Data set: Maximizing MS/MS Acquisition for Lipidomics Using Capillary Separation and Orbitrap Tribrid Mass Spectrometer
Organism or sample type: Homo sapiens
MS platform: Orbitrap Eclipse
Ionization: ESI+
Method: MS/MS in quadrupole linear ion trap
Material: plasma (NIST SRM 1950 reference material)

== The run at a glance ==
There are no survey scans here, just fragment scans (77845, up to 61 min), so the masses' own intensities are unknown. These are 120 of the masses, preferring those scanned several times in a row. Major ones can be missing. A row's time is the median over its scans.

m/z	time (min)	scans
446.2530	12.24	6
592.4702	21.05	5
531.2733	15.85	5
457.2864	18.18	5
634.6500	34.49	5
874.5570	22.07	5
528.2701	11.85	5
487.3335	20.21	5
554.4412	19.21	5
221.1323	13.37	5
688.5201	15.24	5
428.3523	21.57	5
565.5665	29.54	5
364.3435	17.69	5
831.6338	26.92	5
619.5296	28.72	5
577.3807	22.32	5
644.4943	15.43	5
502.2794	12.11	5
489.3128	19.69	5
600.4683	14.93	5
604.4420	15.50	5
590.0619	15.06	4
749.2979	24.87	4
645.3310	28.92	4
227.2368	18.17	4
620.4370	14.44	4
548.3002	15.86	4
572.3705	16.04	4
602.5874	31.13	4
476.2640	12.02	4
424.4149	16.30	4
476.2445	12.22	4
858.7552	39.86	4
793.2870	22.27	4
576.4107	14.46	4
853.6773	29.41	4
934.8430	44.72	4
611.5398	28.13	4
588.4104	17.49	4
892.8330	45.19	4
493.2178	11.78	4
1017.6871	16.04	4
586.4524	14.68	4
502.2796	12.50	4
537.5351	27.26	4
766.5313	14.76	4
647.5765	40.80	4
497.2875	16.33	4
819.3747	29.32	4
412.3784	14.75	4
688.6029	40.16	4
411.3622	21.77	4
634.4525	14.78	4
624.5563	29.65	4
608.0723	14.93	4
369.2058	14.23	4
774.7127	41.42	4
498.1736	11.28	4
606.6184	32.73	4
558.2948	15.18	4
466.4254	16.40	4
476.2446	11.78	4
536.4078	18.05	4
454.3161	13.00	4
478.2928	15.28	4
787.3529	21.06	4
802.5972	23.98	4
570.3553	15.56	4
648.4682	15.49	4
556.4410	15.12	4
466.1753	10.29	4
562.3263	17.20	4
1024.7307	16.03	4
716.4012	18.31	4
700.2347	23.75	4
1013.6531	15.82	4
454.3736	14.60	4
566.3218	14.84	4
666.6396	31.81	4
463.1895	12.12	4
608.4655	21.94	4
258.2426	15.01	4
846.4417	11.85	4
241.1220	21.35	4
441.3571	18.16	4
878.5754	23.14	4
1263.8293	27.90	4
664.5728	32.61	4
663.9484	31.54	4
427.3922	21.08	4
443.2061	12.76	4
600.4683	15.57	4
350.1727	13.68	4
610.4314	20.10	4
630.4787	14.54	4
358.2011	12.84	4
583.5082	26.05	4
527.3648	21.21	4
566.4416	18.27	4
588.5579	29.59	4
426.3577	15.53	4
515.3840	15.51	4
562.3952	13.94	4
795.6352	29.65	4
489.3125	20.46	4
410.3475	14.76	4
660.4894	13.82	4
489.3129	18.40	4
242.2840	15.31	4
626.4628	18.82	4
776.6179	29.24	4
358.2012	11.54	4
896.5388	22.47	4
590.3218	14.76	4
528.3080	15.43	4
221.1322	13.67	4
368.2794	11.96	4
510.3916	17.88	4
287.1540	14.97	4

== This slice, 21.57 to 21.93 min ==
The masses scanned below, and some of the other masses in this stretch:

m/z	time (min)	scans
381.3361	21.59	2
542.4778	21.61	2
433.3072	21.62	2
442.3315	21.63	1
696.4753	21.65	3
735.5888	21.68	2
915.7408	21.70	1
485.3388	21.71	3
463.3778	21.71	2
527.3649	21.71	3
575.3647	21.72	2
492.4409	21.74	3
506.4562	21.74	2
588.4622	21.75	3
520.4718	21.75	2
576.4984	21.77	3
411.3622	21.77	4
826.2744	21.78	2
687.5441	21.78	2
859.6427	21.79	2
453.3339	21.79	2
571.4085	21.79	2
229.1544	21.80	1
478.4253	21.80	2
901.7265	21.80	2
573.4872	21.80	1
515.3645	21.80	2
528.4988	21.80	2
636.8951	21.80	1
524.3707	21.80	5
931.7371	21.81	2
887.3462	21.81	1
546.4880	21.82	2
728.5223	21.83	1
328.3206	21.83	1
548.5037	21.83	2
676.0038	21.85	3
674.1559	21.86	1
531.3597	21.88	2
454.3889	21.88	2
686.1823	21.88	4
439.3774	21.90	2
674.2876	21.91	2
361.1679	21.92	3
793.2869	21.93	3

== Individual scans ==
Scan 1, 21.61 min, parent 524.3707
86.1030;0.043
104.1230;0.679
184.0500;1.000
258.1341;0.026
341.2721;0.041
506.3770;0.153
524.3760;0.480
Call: Best ion formula, uncertain: C26H55NO7P+. This scan alone may not settle the call.

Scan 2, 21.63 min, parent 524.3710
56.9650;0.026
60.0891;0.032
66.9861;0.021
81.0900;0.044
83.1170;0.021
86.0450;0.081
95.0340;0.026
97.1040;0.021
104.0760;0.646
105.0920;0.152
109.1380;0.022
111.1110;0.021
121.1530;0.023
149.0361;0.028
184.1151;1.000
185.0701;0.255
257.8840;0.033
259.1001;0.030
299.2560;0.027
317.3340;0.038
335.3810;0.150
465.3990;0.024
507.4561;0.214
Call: Composition C26H55NO7P+; not identified further. This scan alone may not settle the call. Much of the strong signal is not assigned to this ion.

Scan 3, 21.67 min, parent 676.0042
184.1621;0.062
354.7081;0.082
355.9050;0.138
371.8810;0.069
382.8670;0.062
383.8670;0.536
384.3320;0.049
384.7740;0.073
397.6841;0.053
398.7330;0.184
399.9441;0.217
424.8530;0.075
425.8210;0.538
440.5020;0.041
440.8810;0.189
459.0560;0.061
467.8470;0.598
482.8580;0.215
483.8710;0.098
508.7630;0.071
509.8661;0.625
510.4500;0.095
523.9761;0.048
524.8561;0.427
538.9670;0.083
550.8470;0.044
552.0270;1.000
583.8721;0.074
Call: Reads as inorganic or metal-containing ion. Confidence 0.65.

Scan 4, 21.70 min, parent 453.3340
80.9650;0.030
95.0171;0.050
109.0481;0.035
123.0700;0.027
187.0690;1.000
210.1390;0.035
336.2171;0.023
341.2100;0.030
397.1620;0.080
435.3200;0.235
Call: Best ion formula, uncertain: C28H46NaO3+. This ion alone may not settle the call.

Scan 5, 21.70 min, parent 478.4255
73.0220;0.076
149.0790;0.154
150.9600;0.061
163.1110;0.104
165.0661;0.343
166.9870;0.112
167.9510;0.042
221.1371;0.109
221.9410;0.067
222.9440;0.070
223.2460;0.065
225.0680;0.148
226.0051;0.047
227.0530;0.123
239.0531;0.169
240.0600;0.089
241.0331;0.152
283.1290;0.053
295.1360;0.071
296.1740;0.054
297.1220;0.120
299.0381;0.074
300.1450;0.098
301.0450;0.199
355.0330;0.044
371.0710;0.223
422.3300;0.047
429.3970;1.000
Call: Best ion formula, uncertain: C30H56NO3+. Much of the strong signal is not assigned to this ion.

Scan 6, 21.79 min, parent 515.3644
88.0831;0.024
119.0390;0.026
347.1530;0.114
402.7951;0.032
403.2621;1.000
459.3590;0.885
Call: Best ion formula, uncertain: C32H52O3P+. This scan alone may not settle the call. Much of the strong signal is not assigned to this ion.

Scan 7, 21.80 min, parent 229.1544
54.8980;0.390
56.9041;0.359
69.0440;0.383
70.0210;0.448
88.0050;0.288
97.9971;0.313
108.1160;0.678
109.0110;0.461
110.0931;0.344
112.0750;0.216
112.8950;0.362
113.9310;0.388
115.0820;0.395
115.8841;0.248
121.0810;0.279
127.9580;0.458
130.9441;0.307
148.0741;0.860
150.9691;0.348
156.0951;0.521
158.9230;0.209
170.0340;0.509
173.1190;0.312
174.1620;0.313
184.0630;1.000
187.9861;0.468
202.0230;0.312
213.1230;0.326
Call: Best ion formula, uncertain: C11H21N2O3+. This scan alone may not settle the call. Much of the strong signal is not assigned to this ion.

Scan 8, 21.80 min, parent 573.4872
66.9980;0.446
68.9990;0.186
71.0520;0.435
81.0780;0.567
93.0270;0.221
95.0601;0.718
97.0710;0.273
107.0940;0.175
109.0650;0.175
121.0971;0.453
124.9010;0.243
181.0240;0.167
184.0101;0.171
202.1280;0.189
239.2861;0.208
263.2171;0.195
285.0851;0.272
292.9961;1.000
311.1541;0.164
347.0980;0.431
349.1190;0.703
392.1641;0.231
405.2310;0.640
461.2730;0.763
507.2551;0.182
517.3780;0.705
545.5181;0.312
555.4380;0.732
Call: No annotation.

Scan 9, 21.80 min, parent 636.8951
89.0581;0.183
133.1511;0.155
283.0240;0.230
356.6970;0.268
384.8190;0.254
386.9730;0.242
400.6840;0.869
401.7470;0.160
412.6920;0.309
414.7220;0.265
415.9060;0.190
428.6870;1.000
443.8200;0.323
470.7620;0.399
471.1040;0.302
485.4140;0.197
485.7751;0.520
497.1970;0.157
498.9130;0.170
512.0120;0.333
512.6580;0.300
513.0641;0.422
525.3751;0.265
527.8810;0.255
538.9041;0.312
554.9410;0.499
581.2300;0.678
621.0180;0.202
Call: Reads as inorganic or metal-containing ion. Confidence 0.65.

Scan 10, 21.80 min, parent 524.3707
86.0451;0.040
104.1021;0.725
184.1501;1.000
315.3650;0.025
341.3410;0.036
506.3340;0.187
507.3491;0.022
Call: Composition C26H55NO7P+; not identified further. Much of the strong signal is not assigned to this ion.

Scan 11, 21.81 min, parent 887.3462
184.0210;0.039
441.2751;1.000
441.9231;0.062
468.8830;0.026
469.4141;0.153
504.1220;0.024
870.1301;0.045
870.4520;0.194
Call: Best ion formula, uncertain: C46H56NaO16+. This scan alone may not settle the call. Confidence 0.80.

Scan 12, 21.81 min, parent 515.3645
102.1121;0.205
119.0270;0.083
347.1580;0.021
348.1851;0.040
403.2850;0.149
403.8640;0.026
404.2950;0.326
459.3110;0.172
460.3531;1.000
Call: Composition C32H52O3P+; not identified further. This scan alone may not settle the call. Much of the strong signal is not assigned to this ion.

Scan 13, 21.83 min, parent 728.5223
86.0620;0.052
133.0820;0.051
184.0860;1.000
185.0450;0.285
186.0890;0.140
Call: Ion C40H75NO8P+, likely [M+H]+ of C40H74NO8P; structure open. This scan alone may not settle the call. Confidence 0.70.

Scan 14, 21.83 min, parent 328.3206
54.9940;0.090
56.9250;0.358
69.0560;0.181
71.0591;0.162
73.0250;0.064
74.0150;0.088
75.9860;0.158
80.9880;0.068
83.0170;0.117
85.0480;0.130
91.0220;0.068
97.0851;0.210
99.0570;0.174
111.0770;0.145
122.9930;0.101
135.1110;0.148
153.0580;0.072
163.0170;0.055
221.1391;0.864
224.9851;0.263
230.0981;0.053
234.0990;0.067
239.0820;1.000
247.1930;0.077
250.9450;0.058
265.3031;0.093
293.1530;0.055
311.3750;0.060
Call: Best ion formula, uncertain: C20H42NO2+. Much of the strong signal is not assigned to this ion.

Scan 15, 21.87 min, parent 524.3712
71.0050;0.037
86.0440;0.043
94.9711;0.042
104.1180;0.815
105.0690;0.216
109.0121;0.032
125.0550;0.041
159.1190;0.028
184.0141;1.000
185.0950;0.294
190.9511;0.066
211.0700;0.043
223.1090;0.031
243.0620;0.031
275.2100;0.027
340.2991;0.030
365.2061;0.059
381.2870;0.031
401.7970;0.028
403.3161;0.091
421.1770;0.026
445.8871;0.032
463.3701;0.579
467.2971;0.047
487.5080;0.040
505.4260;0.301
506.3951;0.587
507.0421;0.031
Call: Best ion formula, uncertain: C26H55NO7P+. This scan alone may not settle the call.

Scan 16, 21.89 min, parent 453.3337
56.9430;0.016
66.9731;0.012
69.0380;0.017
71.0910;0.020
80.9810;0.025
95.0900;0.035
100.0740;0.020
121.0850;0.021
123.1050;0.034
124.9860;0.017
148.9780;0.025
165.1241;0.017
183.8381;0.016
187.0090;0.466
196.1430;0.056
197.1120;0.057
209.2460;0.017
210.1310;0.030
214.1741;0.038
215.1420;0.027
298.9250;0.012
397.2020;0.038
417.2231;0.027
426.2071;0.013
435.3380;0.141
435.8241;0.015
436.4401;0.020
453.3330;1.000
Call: Best ion formula, uncertain: C28H46NaO3+. This ion alone may not settle the call.

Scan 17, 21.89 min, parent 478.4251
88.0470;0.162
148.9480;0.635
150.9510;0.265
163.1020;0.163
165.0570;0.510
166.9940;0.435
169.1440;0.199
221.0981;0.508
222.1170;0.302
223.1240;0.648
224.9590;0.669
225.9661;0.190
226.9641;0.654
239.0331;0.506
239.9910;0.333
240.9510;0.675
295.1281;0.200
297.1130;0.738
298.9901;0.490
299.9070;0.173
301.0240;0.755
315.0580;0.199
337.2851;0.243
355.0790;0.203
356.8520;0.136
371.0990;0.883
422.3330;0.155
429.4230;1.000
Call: Best ion formula, uncertain: C30H56NO3+. This scan alone may not settle the call. Much of the strong signal is not assigned to this ion.

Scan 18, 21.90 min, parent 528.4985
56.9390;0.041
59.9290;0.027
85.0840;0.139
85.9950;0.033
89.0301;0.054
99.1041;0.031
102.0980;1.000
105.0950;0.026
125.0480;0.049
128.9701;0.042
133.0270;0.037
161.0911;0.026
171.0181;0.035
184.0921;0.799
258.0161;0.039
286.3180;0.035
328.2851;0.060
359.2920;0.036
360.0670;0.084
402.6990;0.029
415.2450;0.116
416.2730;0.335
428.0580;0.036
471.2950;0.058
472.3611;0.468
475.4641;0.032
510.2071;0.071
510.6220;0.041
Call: Best ion formula, uncertain: C32H66NO4+. Much of the strong signal is not assigned to this ion.

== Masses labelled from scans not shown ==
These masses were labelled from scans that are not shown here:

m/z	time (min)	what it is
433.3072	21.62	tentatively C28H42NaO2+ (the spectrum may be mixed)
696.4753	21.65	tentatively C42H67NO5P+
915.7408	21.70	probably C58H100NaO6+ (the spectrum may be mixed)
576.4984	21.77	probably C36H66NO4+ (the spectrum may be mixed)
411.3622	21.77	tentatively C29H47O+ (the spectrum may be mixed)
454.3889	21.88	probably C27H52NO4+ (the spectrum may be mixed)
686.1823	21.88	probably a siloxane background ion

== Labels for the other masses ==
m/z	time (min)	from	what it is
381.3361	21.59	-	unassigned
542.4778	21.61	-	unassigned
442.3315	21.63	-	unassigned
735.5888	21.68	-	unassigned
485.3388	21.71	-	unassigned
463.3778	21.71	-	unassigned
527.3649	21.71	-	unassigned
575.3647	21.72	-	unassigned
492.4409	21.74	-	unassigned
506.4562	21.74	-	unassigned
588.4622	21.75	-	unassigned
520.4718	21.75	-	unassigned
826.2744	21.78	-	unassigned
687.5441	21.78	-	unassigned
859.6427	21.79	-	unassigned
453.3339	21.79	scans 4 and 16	tentatively C28H46NaO3+
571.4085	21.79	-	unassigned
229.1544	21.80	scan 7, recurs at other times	tentatively C11H21N2O3+ (the spectrum may be mixed) (perhaps background, or a peak's tail)
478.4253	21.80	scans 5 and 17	tentatively C30H56NO3+ (the spectrum may be mixed)
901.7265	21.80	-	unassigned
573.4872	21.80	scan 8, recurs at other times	unassigned (perhaps background, or a peak's tail)
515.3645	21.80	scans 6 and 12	tentatively C32H52O3P+ (the spectrum may be mixed)
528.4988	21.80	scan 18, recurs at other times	tentatively C32H66NO4+ (the spectrum may be mixed) (perhaps background, or a peak's tail)
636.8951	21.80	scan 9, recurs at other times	probably an inorganic or metal-containing ion (perhaps background, or a peak's tail)
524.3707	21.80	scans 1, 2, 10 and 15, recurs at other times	tentatively C26H55NO7P+ (perhaps background, or a peak's tail)
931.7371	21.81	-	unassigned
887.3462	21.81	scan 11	tentatively C46H56NaO16+
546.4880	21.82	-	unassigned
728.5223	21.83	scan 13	probably C40H74NO8P [M+H]+
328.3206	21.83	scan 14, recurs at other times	tentatively C20H42NO2+ (the spectrum may be mixed) (perhaps background, or a peak's tail)
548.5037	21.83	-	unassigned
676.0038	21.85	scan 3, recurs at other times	probably an inorganic or metal-containing ion (perhaps background, or a peak's tail)
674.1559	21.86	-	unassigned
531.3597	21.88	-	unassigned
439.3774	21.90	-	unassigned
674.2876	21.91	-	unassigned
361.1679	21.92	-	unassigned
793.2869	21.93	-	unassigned